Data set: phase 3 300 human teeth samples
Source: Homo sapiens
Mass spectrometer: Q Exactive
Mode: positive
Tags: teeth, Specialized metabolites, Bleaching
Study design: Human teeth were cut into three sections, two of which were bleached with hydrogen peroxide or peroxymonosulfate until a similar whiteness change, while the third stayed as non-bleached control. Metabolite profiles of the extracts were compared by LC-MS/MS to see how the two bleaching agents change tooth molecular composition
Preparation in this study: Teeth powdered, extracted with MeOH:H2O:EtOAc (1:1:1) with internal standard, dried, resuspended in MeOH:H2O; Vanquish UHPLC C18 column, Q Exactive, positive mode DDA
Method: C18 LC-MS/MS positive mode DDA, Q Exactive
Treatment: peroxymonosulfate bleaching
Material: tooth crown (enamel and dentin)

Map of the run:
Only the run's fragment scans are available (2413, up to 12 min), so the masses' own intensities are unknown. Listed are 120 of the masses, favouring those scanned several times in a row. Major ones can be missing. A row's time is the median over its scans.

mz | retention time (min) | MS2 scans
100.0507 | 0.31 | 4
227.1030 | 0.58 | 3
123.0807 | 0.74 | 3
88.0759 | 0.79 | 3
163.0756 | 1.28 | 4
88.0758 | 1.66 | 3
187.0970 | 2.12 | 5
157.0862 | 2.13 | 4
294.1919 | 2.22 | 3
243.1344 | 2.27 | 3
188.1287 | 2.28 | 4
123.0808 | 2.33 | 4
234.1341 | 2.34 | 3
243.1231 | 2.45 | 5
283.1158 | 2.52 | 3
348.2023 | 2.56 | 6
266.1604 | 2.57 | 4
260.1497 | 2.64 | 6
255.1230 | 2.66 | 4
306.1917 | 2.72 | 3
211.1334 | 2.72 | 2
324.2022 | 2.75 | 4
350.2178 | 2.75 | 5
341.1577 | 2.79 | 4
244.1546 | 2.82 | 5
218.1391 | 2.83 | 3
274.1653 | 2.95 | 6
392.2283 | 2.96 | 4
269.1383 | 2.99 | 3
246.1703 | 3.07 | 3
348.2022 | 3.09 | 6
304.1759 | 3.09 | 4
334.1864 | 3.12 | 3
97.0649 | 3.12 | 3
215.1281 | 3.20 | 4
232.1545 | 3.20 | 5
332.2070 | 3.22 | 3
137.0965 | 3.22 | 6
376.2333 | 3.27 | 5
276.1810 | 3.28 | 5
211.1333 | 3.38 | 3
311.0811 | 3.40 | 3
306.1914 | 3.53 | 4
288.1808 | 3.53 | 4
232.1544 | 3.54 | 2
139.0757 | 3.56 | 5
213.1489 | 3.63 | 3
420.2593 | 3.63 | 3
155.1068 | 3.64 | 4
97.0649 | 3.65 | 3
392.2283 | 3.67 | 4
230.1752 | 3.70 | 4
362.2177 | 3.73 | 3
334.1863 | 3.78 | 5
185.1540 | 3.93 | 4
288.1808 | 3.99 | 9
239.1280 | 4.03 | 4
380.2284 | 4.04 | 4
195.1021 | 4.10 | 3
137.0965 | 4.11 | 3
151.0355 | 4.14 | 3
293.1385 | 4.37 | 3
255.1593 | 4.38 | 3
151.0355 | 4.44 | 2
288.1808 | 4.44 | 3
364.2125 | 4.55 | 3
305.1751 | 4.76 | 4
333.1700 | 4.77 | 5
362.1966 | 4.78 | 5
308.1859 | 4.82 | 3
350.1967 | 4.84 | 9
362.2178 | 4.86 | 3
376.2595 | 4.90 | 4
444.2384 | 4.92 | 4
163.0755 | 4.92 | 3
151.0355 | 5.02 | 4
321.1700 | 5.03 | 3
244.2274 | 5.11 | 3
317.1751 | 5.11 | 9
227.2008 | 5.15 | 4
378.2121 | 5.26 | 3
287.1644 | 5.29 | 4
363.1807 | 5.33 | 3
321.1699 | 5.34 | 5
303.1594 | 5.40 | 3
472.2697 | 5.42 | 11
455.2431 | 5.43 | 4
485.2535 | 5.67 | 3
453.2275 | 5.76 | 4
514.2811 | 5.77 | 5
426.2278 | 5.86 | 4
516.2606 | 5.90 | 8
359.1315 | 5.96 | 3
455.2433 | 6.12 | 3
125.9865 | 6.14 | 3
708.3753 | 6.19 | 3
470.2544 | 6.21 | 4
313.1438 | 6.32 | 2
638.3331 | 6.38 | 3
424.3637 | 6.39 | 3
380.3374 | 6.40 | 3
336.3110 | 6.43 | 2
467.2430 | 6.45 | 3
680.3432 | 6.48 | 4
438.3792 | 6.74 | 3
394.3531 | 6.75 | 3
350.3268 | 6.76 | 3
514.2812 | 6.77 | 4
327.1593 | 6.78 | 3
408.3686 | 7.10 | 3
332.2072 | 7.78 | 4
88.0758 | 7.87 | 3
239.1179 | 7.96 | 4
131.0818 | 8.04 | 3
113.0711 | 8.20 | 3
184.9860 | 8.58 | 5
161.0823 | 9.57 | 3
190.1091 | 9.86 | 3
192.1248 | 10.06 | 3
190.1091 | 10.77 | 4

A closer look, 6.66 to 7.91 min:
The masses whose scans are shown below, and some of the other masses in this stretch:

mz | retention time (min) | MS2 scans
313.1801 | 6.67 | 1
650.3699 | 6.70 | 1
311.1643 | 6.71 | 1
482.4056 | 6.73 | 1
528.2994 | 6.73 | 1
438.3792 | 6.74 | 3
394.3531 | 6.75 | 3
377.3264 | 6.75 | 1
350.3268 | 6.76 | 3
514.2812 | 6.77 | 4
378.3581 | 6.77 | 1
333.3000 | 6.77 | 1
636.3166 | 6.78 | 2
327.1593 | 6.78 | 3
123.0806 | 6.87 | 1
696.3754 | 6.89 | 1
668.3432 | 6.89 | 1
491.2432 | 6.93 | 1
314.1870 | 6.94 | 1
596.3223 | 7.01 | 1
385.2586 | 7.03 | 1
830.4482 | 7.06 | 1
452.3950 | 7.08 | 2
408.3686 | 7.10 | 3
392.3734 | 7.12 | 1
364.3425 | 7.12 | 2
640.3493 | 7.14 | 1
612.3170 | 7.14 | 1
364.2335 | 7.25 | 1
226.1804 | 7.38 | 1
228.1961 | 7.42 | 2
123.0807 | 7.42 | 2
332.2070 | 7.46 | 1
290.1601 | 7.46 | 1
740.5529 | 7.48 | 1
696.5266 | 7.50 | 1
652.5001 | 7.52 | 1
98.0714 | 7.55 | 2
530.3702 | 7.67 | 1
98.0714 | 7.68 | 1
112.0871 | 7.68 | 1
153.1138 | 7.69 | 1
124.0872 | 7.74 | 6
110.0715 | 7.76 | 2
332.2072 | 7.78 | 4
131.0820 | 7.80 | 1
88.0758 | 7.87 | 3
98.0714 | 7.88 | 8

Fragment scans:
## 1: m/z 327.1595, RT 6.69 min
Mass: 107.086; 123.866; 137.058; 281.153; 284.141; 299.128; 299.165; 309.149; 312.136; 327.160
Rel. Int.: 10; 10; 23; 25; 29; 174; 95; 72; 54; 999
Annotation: Ion formula C20H23O4+; adduct and structure open. Estimated probability 1.00.
Peak formulas, by exact mass: m/z 107.086 C8H11+; m/z 284.141 C18H20O3+•; m/z 299.128 C18H19O4+ (loss of C2H4); m/z 299.165 C19H23O3+ (loss of CO); m/z 309.149 C20H21O3+ (loss of H2O); m/z 312.136 C19H20O4+•; m/z 327.160 C20H23O4+ (precursor)

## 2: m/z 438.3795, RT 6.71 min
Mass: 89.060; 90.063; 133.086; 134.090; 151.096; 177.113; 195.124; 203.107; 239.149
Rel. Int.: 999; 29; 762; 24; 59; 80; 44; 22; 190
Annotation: Ion C23H52NO6+, likely [M+NH4]+ of C23H48O6; structure open. Estimated probability 0.90. Class: Organooxygen compounds.
Peak formulas, by exact mass: m/z 151.096 C6H15O4+; m/z 195.124 C8H19O5+; m/z 239.149 C10H23O6+
Chance of each structure for C23H48O6 [M+NH4]+: 2-[2-[2-[2-(2-tridecoxyethoxy)ethoxy]ethoxy]ethoxy]ethanol, CCCCCCCCCCCCCOCCOCCOCCOCCOCCO: 0.13; CCCCCCCCCCCC(C)OCCOCCOCCOCCOCCO (in silico): 0.08; CCCCCCCC(CCCCC)OCCOCCOCCOCCOCCO: 0.03; not listed: 0.76

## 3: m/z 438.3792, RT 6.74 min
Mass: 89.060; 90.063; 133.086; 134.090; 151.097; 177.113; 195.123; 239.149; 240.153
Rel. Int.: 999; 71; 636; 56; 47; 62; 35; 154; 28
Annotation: Ion C23H52NO6+, likely [M+NH4]+ of C23H48O6; structure open. Estimated probability 0.90. Class: Organooxygen compounds.
Peak formulas, by exact mass: m/z 151.097 C6H15O4+; m/z 239.149 C10H23O6+
Chance of each structure for C23H48O6 [M+NH4]+: 2-[2-[2-[2-(2-tridecoxyethoxy)ethoxy]ethoxy]ethoxy]ethanol, CCCCCCCCCCCCCOCCOCCOCCOCCOCCO: 0.13; CCCCCCCCCCCC(C)OCCOCCOCCOCCOCCO (in silico): 0.08; CCCCCCCC(CCCCC)OCCOCCOCCOCCOCCO: 0.03; not listed: 0.76

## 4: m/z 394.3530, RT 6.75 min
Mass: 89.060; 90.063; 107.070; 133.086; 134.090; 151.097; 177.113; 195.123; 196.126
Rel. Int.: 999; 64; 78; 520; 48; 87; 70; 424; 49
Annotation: Ion C21H48NO5+, likely [M+NH4]+ of C21H44O5; structure open. Estimated probability 0.98. Class: Organooxygen compounds.
Peak formulas, by exact mass: m/z 107.070 C4H11O3+; m/z 151.097 C6H15O4+; m/z 195.123 C8H19O5+
Chance of each structure for C21H44O5 [M+NH4]+: 2-[2-[2-(2-tridecoxyethoxy)ethoxy]ethoxy]ethanol, CCCCCCCCCCCCCOCCOCCOCCOCCO: 0.13; 2-[2-[2-(2-tridecan-7-yloxyethoxy)ethoxy]ethoxy]ethanol, CCCCCCC(CCCCCC)OCCOCCOCCOCCO: 0.06; CCCCCCCCCCCC(C)OCCOCCOCCOCCO (in silico): 0.04; not listed: 0.77

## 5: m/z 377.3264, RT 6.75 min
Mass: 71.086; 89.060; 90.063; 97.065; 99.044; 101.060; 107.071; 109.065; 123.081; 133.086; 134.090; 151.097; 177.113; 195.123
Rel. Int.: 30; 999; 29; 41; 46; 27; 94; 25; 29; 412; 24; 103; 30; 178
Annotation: Comes out with scan 4, and the two masses fit one molecule, C21H44O5, as [M+NH4]+ there and [M+H]+ here. [M+H]+ of C21H44O5; a weak lead is 2-[2-[2-(2-tridecoxyethoxy)ethoxy]ethoxy]ethanol, CCCCCCCCCCCCCOCCOCCOCCOCCO or something close to it. Estimated probability 0.51. Class: Organooxygen compounds.
Peak formulas, by exact mass: m/z 97.065 C6H9O+; m/z 99.044 C5H7O2+; m/z 107.071 C4H11O3+; m/z 151.097 C6H15O4+; m/z 195.123 C8H19O5+
Chance of each structure for C21H44O5 [M+H]+: 2-[2-[2-(2-tridecoxyethoxy)ethoxy]ethoxy]ethanol, CCCCCCCCCCCCCOCCOCCOCCOCCO: 0.42; not listed: 0.58

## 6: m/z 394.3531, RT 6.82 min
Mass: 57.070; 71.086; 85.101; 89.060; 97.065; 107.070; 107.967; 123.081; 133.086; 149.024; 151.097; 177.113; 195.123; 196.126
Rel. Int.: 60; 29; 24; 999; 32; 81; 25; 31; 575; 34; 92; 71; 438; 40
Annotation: Comes out with scan 5, and together they fit one molecule, C21H44O5, as [M+H]+ there and [M+NH4]+ here. That would make the ion C21H48NO5+.
Peak formulas, by exact mass: m/z 57.070 C4H9+; m/z 107.070 C4H11O3+; m/z 151.097 C6H15O4+; m/z 195.123 C8H19O5+
Chance of each structure for C21H44O5 [M+NH4]+: 2-[2-[2-(2-tridecoxyethoxy)ethoxy]ethoxy]ethanol, CCCCCCCCCCCCCOCCOCCOCCOCCO: 0.13; 2-[2-[2-(2-tridecan-7-yloxyethoxy)ethoxy]ethoxy]ethanol, CCCCCCC(CCCCCC)OCCOCCOCCOCCO: 0.06; CCCCCCCCCCCC(C)OCCOCCOCCOCCO (in silico): 0.04; not listed: 0.77

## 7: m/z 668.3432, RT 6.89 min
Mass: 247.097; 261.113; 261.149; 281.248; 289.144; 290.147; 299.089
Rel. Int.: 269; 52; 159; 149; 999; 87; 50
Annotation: Unassigned.

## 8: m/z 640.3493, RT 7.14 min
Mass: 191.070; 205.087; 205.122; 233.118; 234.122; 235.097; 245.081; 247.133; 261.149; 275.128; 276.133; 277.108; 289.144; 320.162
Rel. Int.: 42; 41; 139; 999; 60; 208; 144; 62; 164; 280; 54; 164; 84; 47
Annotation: Best ion formula, uncertain: C36H50NO9+. Estimated probability 0.42.
Peak formulas, by exact mass: m/z 191.070 C11H11O3+; m/z 205.087 C12H13O3+; m/z 205.122 C13H17O2+; m/z 233.118 C14H17O3+; m/z 235.097 C13H15O4+; m/z 245.081 C14H13O4+; m/z 247.133 C15H19O3+; m/z 261.149 C16H21O3+; m/z 275.128 C16H19O4+; m/z 277.108 C15H17O5+; m/z 289.144 C17H21O4+

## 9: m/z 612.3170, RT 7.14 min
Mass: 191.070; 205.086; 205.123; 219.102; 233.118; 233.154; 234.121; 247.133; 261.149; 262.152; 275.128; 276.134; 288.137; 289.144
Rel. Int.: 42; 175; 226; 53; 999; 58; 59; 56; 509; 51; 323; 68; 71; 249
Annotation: No confident match or formula.

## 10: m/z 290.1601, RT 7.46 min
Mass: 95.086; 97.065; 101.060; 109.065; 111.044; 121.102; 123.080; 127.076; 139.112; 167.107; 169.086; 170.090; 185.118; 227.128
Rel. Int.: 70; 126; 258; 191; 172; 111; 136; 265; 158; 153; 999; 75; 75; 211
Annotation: Ion C13H24NO6+, likely [M+NH4]+ of C13H20O6; structure open. Estimated probability 0.90.
Peak formulas, by exact mass: m/z 95.086 C7H11+; m/z 97.065 C6H9O+; m/z 101.060 C5H9O2+; m/z 109.065 C7H9O+; m/z 111.044 C6H7O2+; m/z 121.102 C9H13+; m/z 127.076 C7H11O2+; m/z 139.112 C9H15O+; m/z 167.107 C10H15O2+; m/z 169.086 C9H13O3+; m/z 185.118 C10H17O3+; m/z 227.128 C12H19O4+ (loss of CH5NO2)
Chance of each structure for C13H20O6 [M+NH4]+: 6,8-dioxotridecanedioic acid, O=C(O)CCCCC(=O)CC(=O)CCCCC(=O)O: 0.05; CCC1CC(=O)OC(C)CC(=O)OC(C)CC(=O)O1: 0.03; CC(C)(CC(=O)CC(=O)CC(C)(C)C(=O)O)C(=O)O (in silico): 0.03; not listed: 0.89

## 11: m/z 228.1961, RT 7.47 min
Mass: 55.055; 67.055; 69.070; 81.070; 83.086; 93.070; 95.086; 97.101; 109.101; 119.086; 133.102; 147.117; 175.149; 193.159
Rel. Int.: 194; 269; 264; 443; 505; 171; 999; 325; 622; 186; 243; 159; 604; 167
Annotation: Ion formula C13H26NO2+; adduct and structure open. Estimated probability 1.00. Class: Fatty Acyls.
Peak formulas, by exact mass: m/z 55.055 C4H7+; m/z 67.055 C5H7+; m/z 69.070 C5H9+; m/z 81.070 C6H9+; m/z 83.086 C6H11+; m/z 93.070 C7H9+; m/z 95.086 C7H11+; m/z 97.101 C7H13+; m/z 109.101 C8H13+; m/z 119.086 C9H11+; m/z 133.102 C10H13+; m/z 147.117 C11H15+; m/z 175.149 C13H19+ (loss of 2 H2O + NH3); m/z 193.159 C13H21O+ (loss of H2O + NH3)

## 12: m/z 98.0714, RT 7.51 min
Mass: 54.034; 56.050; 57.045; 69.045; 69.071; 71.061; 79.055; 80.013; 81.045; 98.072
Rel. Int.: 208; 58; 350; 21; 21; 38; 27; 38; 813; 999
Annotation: Ion formula C4H8N3+; adduct and structure open. Estimated probability 1.00.
Peak formulas, by exact mass: m/z 54.034 C3H4N+ (loss of CH4N2); m/z 56.050 C3H6N+ (loss of CH2N2); m/z 57.045 C2H5N2+ (loss of C2H3N); m/z 71.061 C3H7N2+ (loss of HCN); m/z 81.045 C4H5N2+ (loss of NH3); m/z 98.072 C4H8N3+ (precursor)

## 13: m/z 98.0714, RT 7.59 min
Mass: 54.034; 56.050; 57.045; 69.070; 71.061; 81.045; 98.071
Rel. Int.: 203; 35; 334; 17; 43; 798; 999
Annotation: Ion formula C4H8N3+; adduct and structure open. Estimated probability 1.00.
Peak formulas, by exact mass: m/z 54.034 C3H4N+ (loss of CH4N2); m/z 56.050 C3H6N+ (loss of CH2N2); m/z 57.045 C2H5N2+ (loss of C2H3N); m/z 71.061 C3H7N2+ (loss of HCN); m/z 81.045 C4H5N2+ (loss of NH3); m/z 98.071 C4H8N3+ (precursor)

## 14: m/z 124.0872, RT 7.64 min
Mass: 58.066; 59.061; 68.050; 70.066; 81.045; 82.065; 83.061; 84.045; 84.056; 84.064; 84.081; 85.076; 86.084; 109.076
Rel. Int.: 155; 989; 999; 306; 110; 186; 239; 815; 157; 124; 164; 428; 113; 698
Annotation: Ion formula C6H10N3+; adduct and structure open. Estimated probability 0.94.
Peak formulas, by exact mass: m/z 58.066 C3H8N+ (loss of C3H2N2); m/z 59.061 C2H7N2+ (loss of C4H3N); m/z 68.050 C4H6N+ (loss of C2H4N2); m/z 70.066 C4H8N+ (loss of C2H2N2); m/z 81.045 C4H5N2+ (loss of C2H5N); m/z 82.065 C5H8N+ (loss of CH2N2); m/z 83.061 C4H7N2+ (loss of C2H3N); m/z 84.056 C3H6N3+ (loss of C3H4); m/z 84.081 C5H10N+ (loss of CN2); m/z 85.076 C4H9N2+ (loss of C2HN)

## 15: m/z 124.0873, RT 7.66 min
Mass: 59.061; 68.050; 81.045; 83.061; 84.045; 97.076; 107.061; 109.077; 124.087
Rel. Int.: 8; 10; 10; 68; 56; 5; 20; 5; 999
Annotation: Ion formula C6H10N3+; adduct and structure open. Estimated probability 0.96.
Peak formulas, by exact mass: m/z 59.061 C2H7N2+ (loss of C4H3N); m/z 68.050 C4H6N+ (loss of C2H4N2); m/z 81.045 C4H5N2+ (loss of C2H5N); m/z 83.061 C4H7N2+ (loss of C2H3N); m/z 97.076 C5H9N2+ (loss of HCN); m/z 107.061 C6H7N2+ (loss of NH3); m/z 124.087 C6H10N3+ (precursor)

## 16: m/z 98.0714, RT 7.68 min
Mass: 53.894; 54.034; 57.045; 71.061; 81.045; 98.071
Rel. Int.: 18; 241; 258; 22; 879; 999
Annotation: Ion C4H8N3+, likely [M+H]+ of C4H7N3; structure open. Estimated probability 0.84.
Peak formulas, by exact mass: m/z 54.034 C3H4N+ (loss of CH4N2); m/z 57.045 C2H5N2+ (loss of C2H3N); m/z 81.045 C4H5N2+ (loss of NH3); m/z 98.071 C4H8N3+ (precursor)

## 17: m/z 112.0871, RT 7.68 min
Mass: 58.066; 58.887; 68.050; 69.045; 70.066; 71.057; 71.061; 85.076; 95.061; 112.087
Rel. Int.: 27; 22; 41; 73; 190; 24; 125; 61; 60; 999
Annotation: Ion formula C5H10N3+; adduct and structure open. Estimated probability 1.00.
Peak formulas, by exact mass: m/z 58.066 C3H8N+ (loss of C2H2N2); m/z 68.050 C4H6N+ (loss of CH4N2); m/z 69.045 C3H5N2+ (loss of C2H5N); m/z 70.066 C4H8N+ (loss of CH2N2); m/z 71.061 C3H7N2+ (loss of C2H3N); m/z 85.076 C4H9N2+ (loss of HCN); m/z 95.061 C5H7N2+ (loss of NH3); m/z 112.087 C5H10N3+ (precursor)

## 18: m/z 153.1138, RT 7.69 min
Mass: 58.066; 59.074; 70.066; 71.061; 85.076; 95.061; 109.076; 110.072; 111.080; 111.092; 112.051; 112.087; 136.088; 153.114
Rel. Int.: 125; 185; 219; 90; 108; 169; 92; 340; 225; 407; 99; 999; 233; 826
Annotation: Ion formula C7H13N4+; adduct and structure open. Estimated probability 0.98.
Peak formulas, by exact mass: m/z 58.066 C3H8N+ (loss of C4H5N3); m/z 70.066 C4H8N+ (loss of C3H5N3); m/z 71.061 C3H7N2+ (loss of C4H6N2); m/z 85.076 C4H9N2+ (loss of C3H4N2); m/z 95.061 C5H7N2+ (loss of C2H6N2); m/z 109.076 C6H9N2+ (loss of CH4N2); m/z 110.072 C5H8N3+ (loss of C2H5N); m/z 111.092 C6H11N2+ (loss of CH2N2); m/z 112.087 C5H10N3+ (loss of C2H3N); m/z 136.088 C7H10N3+ (loss of NH3); m/z 153.114 C7H13N4+ (precursor)

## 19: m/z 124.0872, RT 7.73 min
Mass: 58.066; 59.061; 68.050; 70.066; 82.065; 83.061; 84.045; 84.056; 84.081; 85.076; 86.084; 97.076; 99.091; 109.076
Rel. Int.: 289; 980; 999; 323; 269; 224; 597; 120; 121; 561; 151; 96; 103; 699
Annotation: Ion formula C6H10N3+; adduct and structure open. Estimated probability 0.94.
Peak formulas, by exact mass: m/z 58.066 C3H8N+ (loss of C3H2N2); m/z 59.061 C2H7N2+ (loss of C4H3N); m/z 68.050 C4H6N+ (loss of C2H4N2); m/z 70.066 C4H8N+ (loss of C2H2N2); m/z 82.065 C5H8N+ (loss of CH2N2); m/z 83.061 C4H7N2+ (loss of C2H3N); m/z 84.056 C3H6N3+ (loss of C3H4); m/z 84.081 C5H10N+ (loss of CN2); m/z 85.076 C4H9N2+ (loss of C2HN); m/z 97.076 C5H9N2+ (loss of HCN)

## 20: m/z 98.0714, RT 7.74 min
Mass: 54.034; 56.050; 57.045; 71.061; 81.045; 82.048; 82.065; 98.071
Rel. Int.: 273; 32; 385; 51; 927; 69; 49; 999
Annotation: Ion formula C4H8N3+; adduct and structure open. Estimated probability 1.00.
Peak formulas, by exact mass: m/z 54.034 C3H4N+ (loss of CH4N2); m/z 57.045 C2H5N2+ (loss of C2H3N); m/z 71.061 C3H7N2+ (loss of HCN); m/z 81.045 C4H5N2+ (loss of NH3); m/z 98.071 C4H8N3+ (precursor)

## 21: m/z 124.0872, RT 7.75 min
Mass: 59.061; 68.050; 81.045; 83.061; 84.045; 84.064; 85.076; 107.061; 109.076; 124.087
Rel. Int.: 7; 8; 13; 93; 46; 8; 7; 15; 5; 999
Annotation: Ion formula C6H10N3+; adduct and structure open. Estimated probability 0.96.
Peak formulas, by exact mass: m/z 59.061 C2H7N2+ (loss of C4H3N); m/z 68.050 C4H6N+ (loss of C2H4N2); m/z 81.045 C4H5N2+ (loss of C2H5N); m/z 83.061 C4H7N2+ (loss of C2H3N); m/z 85.076 C4H9N2+ (loss of C2HN); m/z 107.061 C6H7N2+ (loss of NH3); m/z 124.087 C6H10N3+ (precursor)

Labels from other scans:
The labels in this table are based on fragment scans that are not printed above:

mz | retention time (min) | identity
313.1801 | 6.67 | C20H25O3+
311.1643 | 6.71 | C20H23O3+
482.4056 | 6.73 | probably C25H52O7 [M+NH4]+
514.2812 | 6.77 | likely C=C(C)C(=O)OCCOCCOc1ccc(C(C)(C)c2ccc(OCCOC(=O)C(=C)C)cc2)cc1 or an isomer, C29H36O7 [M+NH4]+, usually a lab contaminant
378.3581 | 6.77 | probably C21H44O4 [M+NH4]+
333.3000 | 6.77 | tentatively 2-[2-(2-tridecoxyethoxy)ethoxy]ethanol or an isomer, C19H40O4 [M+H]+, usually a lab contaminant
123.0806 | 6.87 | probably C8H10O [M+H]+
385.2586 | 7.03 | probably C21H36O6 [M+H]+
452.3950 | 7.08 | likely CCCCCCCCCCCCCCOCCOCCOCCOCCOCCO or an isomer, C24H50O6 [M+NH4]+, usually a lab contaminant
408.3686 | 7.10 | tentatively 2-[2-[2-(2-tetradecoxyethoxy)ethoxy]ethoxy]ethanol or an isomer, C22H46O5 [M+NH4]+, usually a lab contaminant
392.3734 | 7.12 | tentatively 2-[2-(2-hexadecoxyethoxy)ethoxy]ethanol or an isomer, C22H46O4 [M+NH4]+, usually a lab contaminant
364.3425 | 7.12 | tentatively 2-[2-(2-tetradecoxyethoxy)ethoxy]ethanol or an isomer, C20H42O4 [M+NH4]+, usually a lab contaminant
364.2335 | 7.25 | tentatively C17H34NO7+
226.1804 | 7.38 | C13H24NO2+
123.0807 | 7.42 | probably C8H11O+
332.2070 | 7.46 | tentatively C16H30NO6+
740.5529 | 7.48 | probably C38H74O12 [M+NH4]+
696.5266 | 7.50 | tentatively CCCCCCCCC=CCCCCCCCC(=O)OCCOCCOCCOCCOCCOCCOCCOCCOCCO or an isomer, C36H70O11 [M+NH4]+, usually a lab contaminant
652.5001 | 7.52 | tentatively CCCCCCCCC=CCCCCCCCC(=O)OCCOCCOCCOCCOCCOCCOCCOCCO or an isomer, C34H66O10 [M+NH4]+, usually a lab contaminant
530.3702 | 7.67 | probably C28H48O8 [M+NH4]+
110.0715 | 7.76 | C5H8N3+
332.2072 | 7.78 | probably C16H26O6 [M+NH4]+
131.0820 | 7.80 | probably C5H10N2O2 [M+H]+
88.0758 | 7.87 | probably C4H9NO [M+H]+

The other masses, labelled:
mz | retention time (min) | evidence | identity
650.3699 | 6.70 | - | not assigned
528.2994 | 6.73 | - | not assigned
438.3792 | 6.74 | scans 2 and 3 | probably C23H48O6 [M+NH4]+
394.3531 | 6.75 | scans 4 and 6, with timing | probably [M+NH4]+ of the molecule that gives 377.3264 (C21H44O5), usually a lab contaminant
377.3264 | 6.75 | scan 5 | tentatively 2-[2-[2-(2-tridecoxyethoxy)ethoxy]ethoxy]ethanol or an isomer, C21H44O5 [M+H]+, usually a lab contaminant
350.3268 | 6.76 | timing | probably [M+NH4]+ of the molecule that gives 333.3000 (tentatively 2-[2-(2-tridecoxyethoxy)ethoxy]ethanol or an isomer), usually a lab contaminant
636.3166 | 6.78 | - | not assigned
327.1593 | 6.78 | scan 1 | C20H23O4+
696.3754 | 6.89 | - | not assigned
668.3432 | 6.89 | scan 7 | not assigned
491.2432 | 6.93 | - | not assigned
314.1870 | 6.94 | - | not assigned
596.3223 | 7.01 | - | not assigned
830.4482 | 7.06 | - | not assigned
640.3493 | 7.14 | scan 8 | tentatively C36H50NO9+
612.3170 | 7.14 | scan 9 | not assigned
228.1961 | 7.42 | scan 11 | C13H26NO2+
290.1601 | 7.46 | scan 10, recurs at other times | probably C13H20O6 [M+NH4]+ (perhaps background, or a peak's tail)
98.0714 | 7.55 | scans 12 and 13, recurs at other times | C4H8N3+ (perhaps background, or a peak's tail)
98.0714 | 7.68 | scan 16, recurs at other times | probably C4H7N3 [M+H]+ (perhaps background, or a peak's tail)
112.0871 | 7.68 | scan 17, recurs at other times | C5H10N3+ (perhaps background, or a peak's tail)
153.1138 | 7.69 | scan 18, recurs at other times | C7H13N4+ (perhaps background, or a peak's tail)
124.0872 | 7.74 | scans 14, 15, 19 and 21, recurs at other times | C6H10N3+ (perhaps background, or a peak's tail)
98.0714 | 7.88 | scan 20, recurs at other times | C4H8N3+ (perhaps background, or a peak's tail)

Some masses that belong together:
- At 6.75 min, 2 masses probably come from one molecule, tentatively 2-[2-[2-(2-tridecoxyethoxy)ethoxy]ethoxy]ethanol or an isomer (C21H44O5), usually a lab contaminant: 377.3264 [M+H]+ and 394.3531 [M+NH4]+.
- At 6.77 min, 2 masses probably come from one molecule, tentatively 2-[2-(2-tridecoxyethoxy)ethoxy]ethanol or an isomer (C19H40O4), usually a lab contaminant: 333.3000 [M+H]+ and 350.3268 [M+NH4]+.